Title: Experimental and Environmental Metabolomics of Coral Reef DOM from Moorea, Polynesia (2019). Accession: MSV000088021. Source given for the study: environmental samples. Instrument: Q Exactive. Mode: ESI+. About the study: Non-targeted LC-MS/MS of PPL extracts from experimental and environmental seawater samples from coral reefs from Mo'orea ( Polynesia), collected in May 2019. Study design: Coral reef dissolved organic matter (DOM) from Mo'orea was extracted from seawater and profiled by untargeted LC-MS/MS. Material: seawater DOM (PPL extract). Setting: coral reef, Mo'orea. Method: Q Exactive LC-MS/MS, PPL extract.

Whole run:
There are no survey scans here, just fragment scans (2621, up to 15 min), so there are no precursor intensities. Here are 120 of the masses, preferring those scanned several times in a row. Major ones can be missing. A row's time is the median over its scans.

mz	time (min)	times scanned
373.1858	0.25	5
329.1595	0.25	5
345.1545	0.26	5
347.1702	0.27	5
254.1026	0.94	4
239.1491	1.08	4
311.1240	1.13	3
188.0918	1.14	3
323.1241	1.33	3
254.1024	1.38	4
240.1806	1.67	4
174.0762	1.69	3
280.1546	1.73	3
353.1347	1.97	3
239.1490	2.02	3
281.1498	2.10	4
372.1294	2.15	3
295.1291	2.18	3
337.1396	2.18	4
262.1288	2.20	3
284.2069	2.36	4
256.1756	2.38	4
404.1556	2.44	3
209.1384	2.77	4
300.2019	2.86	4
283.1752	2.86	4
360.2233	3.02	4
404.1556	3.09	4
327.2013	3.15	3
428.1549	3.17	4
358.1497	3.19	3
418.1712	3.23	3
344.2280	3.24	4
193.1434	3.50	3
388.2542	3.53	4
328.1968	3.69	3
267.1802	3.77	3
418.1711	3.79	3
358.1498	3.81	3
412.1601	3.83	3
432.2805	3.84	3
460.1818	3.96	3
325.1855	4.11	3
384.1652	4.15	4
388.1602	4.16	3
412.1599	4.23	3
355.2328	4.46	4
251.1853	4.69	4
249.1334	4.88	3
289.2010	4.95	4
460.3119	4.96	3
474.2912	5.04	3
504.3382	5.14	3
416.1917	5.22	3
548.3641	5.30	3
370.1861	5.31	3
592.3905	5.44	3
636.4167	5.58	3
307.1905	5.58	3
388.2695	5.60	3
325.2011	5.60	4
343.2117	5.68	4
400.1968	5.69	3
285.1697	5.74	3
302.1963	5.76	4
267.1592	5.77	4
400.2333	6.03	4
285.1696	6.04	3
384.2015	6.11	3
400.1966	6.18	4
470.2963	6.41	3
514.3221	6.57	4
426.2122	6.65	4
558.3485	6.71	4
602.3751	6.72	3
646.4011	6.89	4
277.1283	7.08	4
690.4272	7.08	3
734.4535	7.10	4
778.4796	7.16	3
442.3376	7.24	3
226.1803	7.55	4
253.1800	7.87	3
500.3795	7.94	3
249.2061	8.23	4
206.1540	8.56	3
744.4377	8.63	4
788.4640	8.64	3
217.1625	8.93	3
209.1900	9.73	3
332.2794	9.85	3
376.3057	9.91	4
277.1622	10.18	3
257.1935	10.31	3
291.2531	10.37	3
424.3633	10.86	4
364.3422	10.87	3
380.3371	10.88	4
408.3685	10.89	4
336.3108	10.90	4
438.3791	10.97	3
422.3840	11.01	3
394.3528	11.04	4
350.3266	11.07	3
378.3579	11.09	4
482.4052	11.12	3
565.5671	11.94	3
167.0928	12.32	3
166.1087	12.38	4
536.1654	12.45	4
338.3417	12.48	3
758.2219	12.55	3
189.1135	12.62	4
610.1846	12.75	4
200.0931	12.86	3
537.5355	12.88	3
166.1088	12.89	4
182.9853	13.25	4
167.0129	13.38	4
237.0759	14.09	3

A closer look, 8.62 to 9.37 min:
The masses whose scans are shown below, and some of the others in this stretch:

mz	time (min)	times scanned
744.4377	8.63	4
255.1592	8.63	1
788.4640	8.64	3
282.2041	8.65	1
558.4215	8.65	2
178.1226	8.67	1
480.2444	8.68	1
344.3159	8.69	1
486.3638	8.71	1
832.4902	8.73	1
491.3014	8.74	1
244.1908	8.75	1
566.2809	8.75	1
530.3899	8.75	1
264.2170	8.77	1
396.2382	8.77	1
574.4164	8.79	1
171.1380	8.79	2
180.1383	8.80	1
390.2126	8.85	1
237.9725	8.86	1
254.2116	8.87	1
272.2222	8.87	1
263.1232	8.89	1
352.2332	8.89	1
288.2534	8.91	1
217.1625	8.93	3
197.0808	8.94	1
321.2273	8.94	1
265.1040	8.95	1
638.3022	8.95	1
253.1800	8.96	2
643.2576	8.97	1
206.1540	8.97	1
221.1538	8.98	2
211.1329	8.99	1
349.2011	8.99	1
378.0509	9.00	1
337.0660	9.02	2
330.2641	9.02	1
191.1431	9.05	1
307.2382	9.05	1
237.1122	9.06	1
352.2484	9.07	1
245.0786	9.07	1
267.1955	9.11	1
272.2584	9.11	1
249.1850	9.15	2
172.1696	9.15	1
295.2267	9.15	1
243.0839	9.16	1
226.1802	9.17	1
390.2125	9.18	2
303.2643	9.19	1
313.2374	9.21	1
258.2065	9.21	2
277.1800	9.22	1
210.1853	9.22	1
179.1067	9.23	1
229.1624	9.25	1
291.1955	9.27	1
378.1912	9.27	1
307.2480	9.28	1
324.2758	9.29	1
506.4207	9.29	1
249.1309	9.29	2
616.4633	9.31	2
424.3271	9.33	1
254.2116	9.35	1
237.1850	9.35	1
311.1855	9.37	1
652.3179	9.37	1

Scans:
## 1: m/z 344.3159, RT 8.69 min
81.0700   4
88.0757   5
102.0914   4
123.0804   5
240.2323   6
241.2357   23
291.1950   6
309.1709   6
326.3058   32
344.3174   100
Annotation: Ion formula C20H42NO3+; adduct and structure open. Confidence 1.00.
Fragment ions: 81.0700: C6H9+; 123.0804: C8H11O+; 240.2323: C15H30NO+; 326.3058: C20H40NO2+ (loss of H2O); 344.3174: C20H42NO3+ (precursor)

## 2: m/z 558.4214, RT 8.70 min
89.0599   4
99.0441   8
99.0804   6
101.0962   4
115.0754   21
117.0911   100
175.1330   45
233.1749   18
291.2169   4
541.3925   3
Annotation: [M+NH4]+ of C27H56O10; best candidate, uncertain: PPG (9), CC(O)COC(C)COC(C)COC(C)COC(C)COC(C)COC(C)COC(C)COC(C)CO. Confidence 0.67. Class: Organooxygen compounds.
Fragment ions: 99.0441: C5H7O2+; 99.0804: C6H11O+; 101.0962: C6H13O+; 115.0754: C6H11O2+; 117.0911: C6H13O2+; 175.1330: C9H19O3+; 233.1749: C12H25O4+
Chance of each structure for C27H56O10 [M+NH4]+: 67% PPG (9), CC(O)COC(C)COC(C)COC(C)COC(C)COC(C)COC(C)COC(C)COC(C)CO; 33% something else

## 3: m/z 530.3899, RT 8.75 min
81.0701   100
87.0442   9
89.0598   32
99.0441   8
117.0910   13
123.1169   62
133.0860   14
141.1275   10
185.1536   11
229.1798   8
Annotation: C25H56NO10+; most likely C25H52O10 as [M+NH4]+. No structure assigned. Confidence 0.85.
Fragment ions: 81.0701: C6H9+; 87.0442: C4H7O2+; 89.0598: C4H9O2+; 99.0441: C5H7O2+; 117.0910: C6H13O2+; 123.1169: C9H15+; 133.0860: C6H13O3+; 141.1275: C9H17O+; 185.1536: C11H21O2+; 229.1798: C13H25O3+

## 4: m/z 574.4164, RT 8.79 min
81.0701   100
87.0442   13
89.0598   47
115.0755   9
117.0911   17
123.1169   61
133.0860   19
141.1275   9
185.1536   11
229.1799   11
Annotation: Tentative composition C27H60NO11+. Confidence 0.53.
Fragment ions: 81.0701: C6H9+; 87.0442: C4H7O2+; 89.0598: C4H9O2+; 115.0755: C6H11O2+; 117.0911: C6H13O2+; 123.1169: C9H15+; 133.0860: C6H13O3+; 141.1275: C9H17O+; 185.1536: C11H21O2+; 229.1799: C13H25O3+

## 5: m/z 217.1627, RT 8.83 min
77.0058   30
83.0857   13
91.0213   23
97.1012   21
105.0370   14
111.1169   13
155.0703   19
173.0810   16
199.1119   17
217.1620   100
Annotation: C12H25OS+; most likely C12H24OS as [M+H]+. No structure assigned. A better scan would help confirm this. Confidence 0.85.
Fragment ions: 77.0058: C2H5OS+; 83.0857: C6H11+; 91.0213: C3H7OS+; 97.1012: C7H13+; 105.0370: C4H9OS+; 111.1169: C8H15+; 217.1620: C12H25OS+ (precursor)

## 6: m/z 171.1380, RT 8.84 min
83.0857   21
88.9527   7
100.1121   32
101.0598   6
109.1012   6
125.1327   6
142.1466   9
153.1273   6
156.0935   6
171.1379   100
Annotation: C10H19O2+; most likely C10H18O2 as [M+H]+. No structure assigned. Confidence 0.97.
Fragment ions: 83.0857: C6H11+ (loss of C4H8O2); 101.0598: C5H9O2+ (loss of C5H10); 109.1012: C8H13+ (loss of C2H6O2); 125.1327: C9H17+ (loss of CH2O2); 153.1273: C10H17O+ (loss of H2O); 171.1379: C10H19O2+ (precursor)

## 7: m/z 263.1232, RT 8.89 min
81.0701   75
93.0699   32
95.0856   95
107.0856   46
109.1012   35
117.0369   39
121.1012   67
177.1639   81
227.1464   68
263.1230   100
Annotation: Tentative composition C13H24ClOS+. Confidence 0.53.
Fragment ions: 81.0701: C6H9+; 93.0699: C7H9+; 95.0856: C7H11+; 107.0856: C8H11+; 109.1012: C8H13+; 117.0369: C5H9OS+; 121.1012: C9H13+; 177.1639: C13H21+; 227.1464: C13H23OS+ (loss of HCl); 263.1230: C13H24ClOS+ (precursor)

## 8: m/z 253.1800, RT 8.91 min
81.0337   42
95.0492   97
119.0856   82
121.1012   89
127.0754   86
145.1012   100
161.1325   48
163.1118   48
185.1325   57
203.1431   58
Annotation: C15H25O3+; most likely C15H24O3 as [M+H]+. No structure assigned. Confidence 0.86.
Fragment ions: 81.0337: C5H5O+; 95.0492: C6H7O+; 119.0856: C9H11+; 121.1012: C9H13+; 127.0754: C7H11O2+; 161.1325: C12H17+ (loss of C3H8O3); 163.1118: C11H15O+ (loss of C4H10O2); 185.1325: C14H17+; 203.1431: C14H19O+

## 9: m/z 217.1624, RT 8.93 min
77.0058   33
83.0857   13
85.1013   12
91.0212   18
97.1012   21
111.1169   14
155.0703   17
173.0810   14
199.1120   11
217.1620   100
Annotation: C12H25OS+; most likely C12H24OS as [M+H]+. No structure assigned. A better scan would help confirm this. Confidence 0.91.
Fragment ions: 77.0058: C2H5OS+; 83.0857: C6H11+; 85.1013: C6H13+; 91.0212: C3H7OS+; 97.1012: C7H13+; 111.1169: C8H15+; 217.1620: C12H25OS+ (precursor)

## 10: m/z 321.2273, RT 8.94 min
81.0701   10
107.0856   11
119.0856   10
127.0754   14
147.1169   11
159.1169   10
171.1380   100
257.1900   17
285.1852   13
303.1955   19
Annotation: C16H33O6+; most likely C16H32O6 as [M+H]+. No structure assigned. Confidence 0.96.
Fragment ions: 81.0701: C6H9+; 107.0856: C8H11+; 119.0856: C9H11+; 127.0754: C7H11O2+; 147.1169: C11H15+; 159.1169: C12H15+; 171.1380: C10H19O2+
Chance of each structure for C16H32O6 [M+H]+: 24% 2-[2-[2-(2-hydroxyethoxy)ethoxy]ethoxy]ethyl octanoate, CCCCCCCC(=O)OCCOCCOCCOCCO; 76% something else

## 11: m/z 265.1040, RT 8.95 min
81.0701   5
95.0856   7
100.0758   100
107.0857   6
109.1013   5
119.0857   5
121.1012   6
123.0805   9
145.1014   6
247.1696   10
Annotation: Ranked ion formulas (unconfirmed): C10H21N2O2S2+, score 0.08. Low-mass fragments fit 123.0805 C8H11O+, 121.1012 C9H13+, 119.0857 C9H11+, 109.1013 C8H13+, 107.0857 C8H11+, 100.0758 C5H10NO+, 95.0856 C7H11+, 81.0701 C6H9+.

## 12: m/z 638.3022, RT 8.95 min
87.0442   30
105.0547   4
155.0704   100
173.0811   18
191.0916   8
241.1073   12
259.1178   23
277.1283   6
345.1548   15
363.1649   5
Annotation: Likely CC(O)CC(=O)OC(C)CC(=O)OC(C)CC(=O)OC(C)CC(=O)OC(C)CC(=O)OC(C)CC(=O)OC(C)CC(=O)O (C28H44O15, [M+NH4]+). Confidence 0.75. Class: Carboxylic acids and derivatives.
Fragment ions: 87.0442: C4H7O2+; 105.0547: C4H9O3+; 155.0704: C8H11O3+; 173.0811: C8H13O4+; 191.0916: C8H15O5+; 241.1073: C12H17O5+; 259.1178: C12H19O6+; 277.1283: C12H21O7+; 345.1548: C16H25O8+; 363.1649: C16H27O9+
Chance of each structure for C28H44O15 [M+NH4]+: 75% CC(O)CC(=O)OC(C)CC(=O)OC(C)CC(=O)OC(C)CC(=O)OC(C)CC(=O)OC(C)CC(=O)OC(C)CC(=O)O; 25% something else

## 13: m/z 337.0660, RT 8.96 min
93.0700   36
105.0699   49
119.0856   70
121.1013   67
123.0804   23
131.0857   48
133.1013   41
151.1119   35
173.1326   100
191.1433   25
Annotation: Ranked ion formulas (unconfirmed): C14H18BrN4O+, score 0.11. Low-mass fragments fit 133.1013 C10H13+, 131.0857 C10H11+, 123.0804 C8H11O+, 121.1013 C9H13+, 119.0856 C9H11+, 105.0699 C8H9+, 93.0700 C7H9+.

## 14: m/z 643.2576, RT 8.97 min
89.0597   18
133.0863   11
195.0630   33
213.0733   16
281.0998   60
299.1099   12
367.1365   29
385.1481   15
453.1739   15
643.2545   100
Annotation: Elutes with scan 12, and the two masses fit one molecule, C28H44O15, as [M+NH4]+ there and [M+Na]+ here. [M+Na]+ of C28H44O15; best candidate, uncertain: CC(O)CC(=O)OC(C)CC(=O)OC(C)CC(=O)OC(C)CC(=O)OC(C)CC(=O)OC(C)CC(=O)OC(C)CC(=O)O. Confidence 0.51. Class: Carboxylic acids and derivatives.
Fragment ions: 89.0597: C4H9O2+; 133.0863: C6H13O3+; 195.0630: C8H12NaO4+; 213.0733: C8H14NaO5+; 281.0998: C12H18NaO6+; 299.1099: C12H20NaO7+; 367.1365: C16H24NaO8+; 385.1481: C16H26NaO9+; 453.1739: C20H30NaO10+; 643.2545: C28H44NaO15+ (precursor)
Chance of each structure for C28H44O15 [M+Na]+: 51% CC(O)CC(=O)OC(C)CC(=O)OC(C)CC(=O)OC(C)CC(=O)OC(C)CC(=O)OC(C)CC(=O)OC(C)CC(=O)O; 49% something else

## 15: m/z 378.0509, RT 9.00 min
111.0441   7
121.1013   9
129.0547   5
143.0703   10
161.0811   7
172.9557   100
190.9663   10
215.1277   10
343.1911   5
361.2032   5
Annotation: Tentative composition C15H18Cl2NO6+. Confidence 0.56.
Fragment ions: 111.0441: C6H7O2+; 121.1013: C9H13+; 129.0547: C6H9O3+; 143.0703: C7H11O3+; 161.0811: C7H13O4+; 172.9557: C7H3Cl2O+; 190.9663: C7H5Cl2O2+

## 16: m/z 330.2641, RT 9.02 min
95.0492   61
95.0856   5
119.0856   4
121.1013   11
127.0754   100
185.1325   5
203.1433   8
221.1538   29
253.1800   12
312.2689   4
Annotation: C18H36NO4+; most likely C18H32O4 as [M+NH4]+. No structure assigned. Confidence 0.90.
Fragment ions: 95.0492: C6H7O+; 95.0856: C7H11+; 119.0856: C9H11+; 121.1013: C9H13+; 127.0754: C7H11O2+; 253.1800: C15H25O3+

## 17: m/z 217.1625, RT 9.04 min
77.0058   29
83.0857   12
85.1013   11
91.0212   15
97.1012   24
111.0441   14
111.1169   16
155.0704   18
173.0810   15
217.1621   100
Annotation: C12H25OS+; most likely C12H24OS as [M+H]+. No structure assigned. A better scan would help confirm this. Confidence 0.85.
Fragment ions: 77.0058: C2H5OS+; 83.0857: C6H11+; 85.1013: C6H13+; 91.0212: C3H7OS+; 97.1012: C7H13+; 111.1169: C8H15+; 217.1621: C12H25OS+ (precursor)

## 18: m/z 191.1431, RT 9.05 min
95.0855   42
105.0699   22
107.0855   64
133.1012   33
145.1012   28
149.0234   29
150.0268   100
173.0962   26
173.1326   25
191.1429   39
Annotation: Ion formula C13H19O+; adduct and structure open. Confidence 1.00.
Fragment ions: 95.0855: C7H11+ (loss of C6H8O); 105.0699: C8H9+ (loss of C5H10O); 107.0855: C8H11+ (loss of C5H8O); 133.1012: C10H13+ (loss of C3H6O); 145.1012: C11H13+ (loss of C2H6O); 173.1326: C13H17+ (loss of H2O); 191.1429: C13H19O+ (precursor)

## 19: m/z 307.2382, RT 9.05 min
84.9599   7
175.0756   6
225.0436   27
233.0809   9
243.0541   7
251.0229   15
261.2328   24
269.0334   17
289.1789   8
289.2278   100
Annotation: Losses from the precursor: H2O to 289.2278, CH2O2 to 261.2328.

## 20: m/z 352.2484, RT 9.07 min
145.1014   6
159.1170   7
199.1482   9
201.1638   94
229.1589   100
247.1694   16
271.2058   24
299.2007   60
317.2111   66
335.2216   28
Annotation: C20H34NO4+; most likely C20H30O4 as [M+NH4]+. No structure assigned. Confidence 0.99.
Fragment ions: 145.1014: C11H13+; 159.1170: C12H15+; 201.1638: C15H21+; 247.1694: C16H23O2+; 271.2058: C19H27O+; 299.2007: C20H27O2+ (loss of 2 H2O + NH3); 317.2111: C20H29O3+ (loss of H2O + NH3); 335.2216: C20H31O4+ (loss of NH3)

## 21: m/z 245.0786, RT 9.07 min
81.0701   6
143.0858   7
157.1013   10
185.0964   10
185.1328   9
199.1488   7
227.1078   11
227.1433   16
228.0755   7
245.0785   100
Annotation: Tentative composition C12H14NaO4+. Confidence 0.85.
Fragment ions: 81.0701: C6H9+; 143.0858: C11H11+; 228.0755: C12H13NaO3+•; 245.0785: C12H14NaO4+ (precursor)

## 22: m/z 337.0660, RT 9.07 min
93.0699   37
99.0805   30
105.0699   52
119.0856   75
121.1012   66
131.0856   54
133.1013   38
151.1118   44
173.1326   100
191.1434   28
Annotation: Ranked ion formulas (unconfirmed): C14H18BrN4O+, score 0.10; C17H18ClO3S+, score 0.08. Low-mass fragments fit 133.1013 C10H13+, 131.0856 C10H11+, 121.1012 C9H13+, 119.0856 C9H11+, 105.0699 C8H9+, 99.0805 C6H11O+, 93.0699 C7H9+.

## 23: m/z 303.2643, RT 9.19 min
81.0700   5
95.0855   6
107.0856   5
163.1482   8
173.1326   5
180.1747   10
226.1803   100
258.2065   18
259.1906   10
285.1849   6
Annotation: Tentative composition C16H35N2O3+. Confidence 0.60.
Fragment ions: 81.0700: C6H9+; 95.0855: C7H11+; 107.0856: C8H11+; 163.1482: C12H19+; 226.1803: C13H24NO2+; 258.2065: C14H28NO3+ (loss of C2H7N)

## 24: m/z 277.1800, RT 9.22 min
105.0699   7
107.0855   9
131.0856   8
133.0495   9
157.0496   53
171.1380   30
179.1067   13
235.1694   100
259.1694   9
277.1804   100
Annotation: Ion formula C17H25O3+; adduct and structure open. Confidence 0.99.
Fragment ions: 105.0699: C8H9+; 107.0855: C8H11+; 131.0856: C10H11+; 171.1380: C10H19O2+; 179.1067: C11H15O2+ (loss of C6H10O); 235.1694: C15H23O2+ (loss of C2H2O); 259.1694: C17H23O2+ (loss of H2O); 277.1804: C17H25O3+ (precursor)

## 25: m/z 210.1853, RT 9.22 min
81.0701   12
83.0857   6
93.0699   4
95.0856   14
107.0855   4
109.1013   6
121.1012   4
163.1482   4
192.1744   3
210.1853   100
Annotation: Ion formula C13H24NO+; adduct and structure open. Confidence 1.00.
Fragment ions: 81.0701: C6H9+; 83.0857: C6H11+; 93.0699: C7H9+; 95.0856: C7H11+; 107.0855: C8H11+; 109.1013: C8H13+; 121.1012: C9H13+ (loss of C4H11NO); 163.1482: C12H19+ (loss of CH5NO); 192.1744: C13H22N+ (loss of H2O); 210.1853: C13H24NO+ (precursor)

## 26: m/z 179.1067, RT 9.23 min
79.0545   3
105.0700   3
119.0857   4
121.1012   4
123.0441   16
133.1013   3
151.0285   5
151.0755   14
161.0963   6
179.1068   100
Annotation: Ion formula C11H15O2+; adduct and structure open. Confidence 1.00.
Fragment ions: 79.0545: C6H7+; 105.0700: C8H9+ (loss of C3H6O2); 119.0857: C9H11+ (loss of C2H4O2); 121.1012: C9H13+ (loss of C2H2O2); 123.0441: C7H7O2+ (loss of C4H8); 133.1013: C10H13+ (loss of CH2O2); 151.0755: C9H11O2+ (loss of C2H4); 161.0963: C11H13O+ (loss of H2O); 179.1068: C11H15O2+ (precursor)

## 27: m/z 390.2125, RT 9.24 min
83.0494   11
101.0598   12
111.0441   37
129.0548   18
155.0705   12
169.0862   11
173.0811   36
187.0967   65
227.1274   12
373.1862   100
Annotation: Ion formula C18H32NO8+; adduct and structure open. Confidence 1.00.
Fragment ions: 83.0494: C5H7O+; 101.0598: C5H9O2+; 111.0441: C6H7O2+; 129.0548: C6H9O3+; 155.0705: C8H11O3+; 169.0862: C9H13O3+; 173.0811: C8H13O4+; 187.0967: C9H15O4+; 227.1274: C12H19O4+; 373.1862: C18H29O8+ (loss of NH3)

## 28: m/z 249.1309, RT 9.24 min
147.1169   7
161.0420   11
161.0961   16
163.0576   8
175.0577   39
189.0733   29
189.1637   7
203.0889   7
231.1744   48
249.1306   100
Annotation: Ion formula C15H21OS+; adduct and structure open. Confidence 0.91.
Fragment ions: 147.1169: C11H15+; 161.0420: C10H9S+ (loss of C5H12O); 161.0961: C11H13O+ (loss of C4H8S); 163.0576: C10H11S+ (loss of C5H10O); 175.0577: C11H11S+ (loss of C4H10O); 189.0733: C12H13S+ (loss of C3H8O); 189.1637: C14H21+ (loss of COS); 203.0889: C13H15S+ (loss of C2H6O); 249.1306: C15H21OS+ (precursor)

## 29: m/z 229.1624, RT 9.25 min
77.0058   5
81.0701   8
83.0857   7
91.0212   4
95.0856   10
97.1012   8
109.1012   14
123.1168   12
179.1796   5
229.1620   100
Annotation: C13H25OS+; most likely C13H24OS as [M+H]+. No structure assigned. Confidence 0.89.
Fragment ions: 77.0058: C2H5OS+; 81.0701: C6H9+; 83.0857: C6H11+; 91.0212: C3H7OS+; 95.0856: C7H11+; 97.1012: C7H13+; 109.1012: C8H13+; 123.1168: C9H15+; 179.1796: C13H23+ (loss of H2OS); 229.1620: C13H25OS+ (precursor)

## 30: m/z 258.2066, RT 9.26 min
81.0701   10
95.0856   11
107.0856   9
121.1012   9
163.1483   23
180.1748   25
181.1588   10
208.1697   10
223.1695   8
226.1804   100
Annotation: Ion formula C14H28NO3+; adduct and structure open. Confidence 1.00. Class: Fatty Acyls.
Fragment ions: 81.0701: C6H9+; 95.0856: C7H11+; 107.0856: C8H11+; 121.1012: C9H13+; 163.1483: C12H19+; 180.1748: C12H22N+ (loss of C2H6O3); 181.1588: C12H21O+ (loss of C2H7NO2); 208.1697: C13H22NO+; 223.1695: C14H23O2+ (loss of H2O + NH3); 226.1804: C13H24NO2+ (loss of CH4O)

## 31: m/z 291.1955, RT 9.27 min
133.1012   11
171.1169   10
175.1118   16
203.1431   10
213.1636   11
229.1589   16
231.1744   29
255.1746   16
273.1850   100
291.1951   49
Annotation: Level 3: related to the [M+H]+ ion of parthenolide, C=C1C(=O)OC2C1CCC(C)=CCCC1(C)OC21, with +C3H6 (+42.0470 Da). Formula C18H26O3, [M+H]+. The scaffold is a hypothesis.
Fragment ions: 133.1012: C10H13+; 171.1169: C13H15+; 175.1118: C12H15O+; 203.1431: C14H19O+ (loss of C4H8O2); 213.1636: C16H21+ (loss of C2H6O3); 231.1744: C16H23O+ (loss of C2H4O2); 255.1746: C18H23O+ (loss of 2 H2O); 273.1850: C18H25O2+ (loss of H2O); 291.1951: C18H27O3+ (precursor)

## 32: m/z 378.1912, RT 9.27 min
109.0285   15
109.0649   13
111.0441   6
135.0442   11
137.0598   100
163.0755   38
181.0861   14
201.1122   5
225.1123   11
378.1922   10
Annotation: [M+NH4]+ of C20H24O6; best candidate, uncertain: Dibenzo-18-crown-6, c1ccc2c(c1)OCCOCCOc1ccccc1OCCOCCO2. Confidence 0.69. Class: Organooxygen compounds.
Fragment ions: 109.0285: C6H5O2+; 109.0649: C7H9O+; 111.0441: C6H7O2+; 135.0442: C8H7O2+; 137.0598: C8H9O2+; 163.0755: C10H11O2+; 181.0861: C10H13O3+; 201.1122: C10H17O4+; 225.1123: C12H17O4+; 378.1922: C20H28NO6+ (precursor)
Chance of each structure for C20H24O6 [M+NH4]+: 69% Dibenzo-18-crown-6, c1ccc2c(c1)OCCOCCOc1ccccc1OCCOCCO2; 7% c1ccc2c(c1)OCCOCCOCCOc1ccccc1OCCO2; 24% something else

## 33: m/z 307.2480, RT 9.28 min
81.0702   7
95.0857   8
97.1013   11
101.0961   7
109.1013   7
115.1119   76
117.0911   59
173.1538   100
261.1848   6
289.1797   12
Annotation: C16H35O5+; most likely C16H34O5 as [M+H]+. No structure assigned. Confidence 0.98. Class: Organooxygen compounds.
Fragment ions: 81.0702: C6H9+; 95.0857: C7H11+; 97.1013: C7H13+; 101.0961: C6H13O+; 109.1013: C8H13+; 115.1119: C7H15O+; 117.0911: C6H13O2+; 173.1538: C10H21O2+

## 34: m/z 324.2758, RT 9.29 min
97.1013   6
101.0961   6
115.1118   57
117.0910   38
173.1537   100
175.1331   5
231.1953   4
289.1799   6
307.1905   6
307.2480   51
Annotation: Appears at about the same time as scan 33, and the two masses fit one molecule, C16H34O5, as [M+H]+ there and [M+NH4]+ here. Going by this scan only: Low-mass fragments fit 117.0910 C6H13O2+, 115.1118 C7H15O+, 101.0961 C6H13O+, 97.1013 C7H13+.

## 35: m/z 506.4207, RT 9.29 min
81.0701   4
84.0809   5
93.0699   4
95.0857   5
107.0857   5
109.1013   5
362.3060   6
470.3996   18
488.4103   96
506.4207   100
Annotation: Ion formula C31H56NO4+; adduct and structure open. Confidence 0.90.
Fragment ions: 81.0701: C6H9+; 84.0809: C5H10N+; 93.0699: C7H9+; 95.0857: C7H11+; 107.0857: C8H11+; 109.1013: C8H13+; 362.3060: C23H40NO2+; 470.3996: C31H52NO2+ (loss of 2 H2O); 488.4103: C31H54NO3+ (loss of H2O); 506.4207: C31H56NO4+ (precursor)

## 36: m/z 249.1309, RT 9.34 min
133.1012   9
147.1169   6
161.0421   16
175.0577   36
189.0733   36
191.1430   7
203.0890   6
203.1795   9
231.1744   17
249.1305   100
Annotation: Ion formula C15H21OS+; adduct and structure open. Confidence 0.91.
Fragment ions: 133.1012: C10H13+; 147.1169: C11H15+; 161.0421: C10H9S+ (loss of C5H12O); 175.0577: C11H11S+ (loss of C4H10O); 189.0733: C12H13S+ (loss of C3H8O); 191.1430: C13H19O+ (loss of C2H2S); 203.0890: C13H15S+ (loss of C2H6O); 249.1305: C15H21OS+ (precursor)

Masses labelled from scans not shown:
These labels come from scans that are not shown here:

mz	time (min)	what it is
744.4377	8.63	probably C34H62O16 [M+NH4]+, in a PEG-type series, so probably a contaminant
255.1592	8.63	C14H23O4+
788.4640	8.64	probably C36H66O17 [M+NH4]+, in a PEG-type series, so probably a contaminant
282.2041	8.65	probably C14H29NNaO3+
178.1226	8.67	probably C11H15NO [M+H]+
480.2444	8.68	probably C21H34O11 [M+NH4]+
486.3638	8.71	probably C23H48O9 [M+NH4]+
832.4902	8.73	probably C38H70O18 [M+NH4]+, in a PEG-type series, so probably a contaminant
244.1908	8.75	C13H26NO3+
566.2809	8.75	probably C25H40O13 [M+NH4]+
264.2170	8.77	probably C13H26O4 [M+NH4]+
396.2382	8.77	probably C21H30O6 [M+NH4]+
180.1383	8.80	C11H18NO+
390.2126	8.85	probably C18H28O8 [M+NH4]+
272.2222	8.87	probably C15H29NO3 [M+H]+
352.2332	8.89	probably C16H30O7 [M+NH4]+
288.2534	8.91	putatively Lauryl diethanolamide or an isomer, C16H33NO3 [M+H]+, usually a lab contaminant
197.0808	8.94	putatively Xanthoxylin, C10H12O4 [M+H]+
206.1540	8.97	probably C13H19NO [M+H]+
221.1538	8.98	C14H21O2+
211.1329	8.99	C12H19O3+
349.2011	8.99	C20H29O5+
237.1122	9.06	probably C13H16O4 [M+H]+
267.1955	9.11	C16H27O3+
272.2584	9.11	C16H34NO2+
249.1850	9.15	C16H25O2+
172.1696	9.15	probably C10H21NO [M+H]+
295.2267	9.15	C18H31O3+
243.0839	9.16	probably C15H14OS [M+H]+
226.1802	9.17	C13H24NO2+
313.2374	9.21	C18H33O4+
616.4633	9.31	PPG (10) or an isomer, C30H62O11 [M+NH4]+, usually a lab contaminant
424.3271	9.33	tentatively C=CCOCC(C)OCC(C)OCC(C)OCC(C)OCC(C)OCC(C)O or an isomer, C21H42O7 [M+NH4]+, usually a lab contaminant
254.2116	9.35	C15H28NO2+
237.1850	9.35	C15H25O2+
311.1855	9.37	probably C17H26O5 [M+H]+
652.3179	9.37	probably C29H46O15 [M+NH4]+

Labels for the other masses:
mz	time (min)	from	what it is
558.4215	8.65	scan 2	tentatively PPG (9), C27H56O10 [M+NH4]+, usually a lab contaminant
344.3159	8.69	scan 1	C20H42NO3+
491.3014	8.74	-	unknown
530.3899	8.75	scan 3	probably C25H52O10 [M+NH4]+
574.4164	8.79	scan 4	tentatively C27H60NO11+
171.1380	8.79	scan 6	probably C10H18O2 [M+H]+
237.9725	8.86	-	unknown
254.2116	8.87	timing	probably [M+H-H2O]+ of the molecule that gives 272.2222 (C15H29NO3)
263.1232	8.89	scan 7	tentatively C13H24ClOS+
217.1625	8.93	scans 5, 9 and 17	probably C12H24OS [M+H]+
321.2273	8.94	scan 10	probably C16H32O6 [M+H]+
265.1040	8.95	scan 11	unknown
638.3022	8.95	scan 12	likely CC(O)CC(=O)OC(C)CC(=O)OC(C)CC(=O)OC(C)CC(=O)OC(C)CC(=O)OC(C)CC(=O)OC(C)CC(=O)O, C28H44O15 [M+NH4]+, usually a lab contaminant
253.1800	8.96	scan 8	probably C15H24O3 [M+H]+
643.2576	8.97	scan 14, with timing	probably [M+Na]+ of the molecule that gives 638.3022 (C28H44O15), usually a lab contaminant
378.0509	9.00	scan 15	tentatively C15H18Cl2NO6+
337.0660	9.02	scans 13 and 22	unknown
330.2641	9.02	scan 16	probably C18H32O4 [M+NH4]+
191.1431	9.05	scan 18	C13H19O+
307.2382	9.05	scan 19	unknown
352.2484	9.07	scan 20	probably C20H30O4 [M+NH4]+
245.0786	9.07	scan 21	tentatively C12H14NaO4+
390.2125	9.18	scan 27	C18H32NO8+
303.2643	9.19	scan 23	tentatively C16H35N2O3+
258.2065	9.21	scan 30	C14H28NO3+
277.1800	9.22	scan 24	C17H25O3+
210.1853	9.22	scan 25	C13H24NO+
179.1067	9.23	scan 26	C11H15O2+
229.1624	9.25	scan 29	probably C13H24OS [M+H]+
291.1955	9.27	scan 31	probably C18H26O3 [M+H]+
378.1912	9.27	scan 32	tentatively Dibenzo-18-crown-6, C20H24O6 [M+NH4]+, usually a lab contaminant
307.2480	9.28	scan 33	probably C16H34O5 [M+H]+
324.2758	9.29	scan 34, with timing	probably [M+NH4]+ of the molecule that gives 307.2480 (C16H34O5)
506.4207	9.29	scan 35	C31H56NO4+
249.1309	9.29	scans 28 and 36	C15H21OS+

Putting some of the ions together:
- At 8.87 min, 2 masses probably come from one molecule, C15H29NO3: 272.2222 [M+H]+ and 254.2116 [M+H-H2O]+.
- At 8.95 min, 2 masses probably come from one molecule, likely CC(O)CC(=O)OC(C)CC(=O)OC(C)CC(=O)OC(C)CC(=O)OC(C)CC(=O)OC(C)CC(=O)OC(C)CC(=O)O (C28H44O15), usually a lab contaminant: 638.3022 [M+NH4]+ and 643.2576 [M+Na]+.
- At 9.28 min, 2 masses probably come from one molecule, C16H34O5: 307.2480 [M+H]+ and 324.2758 [M+NH4]+.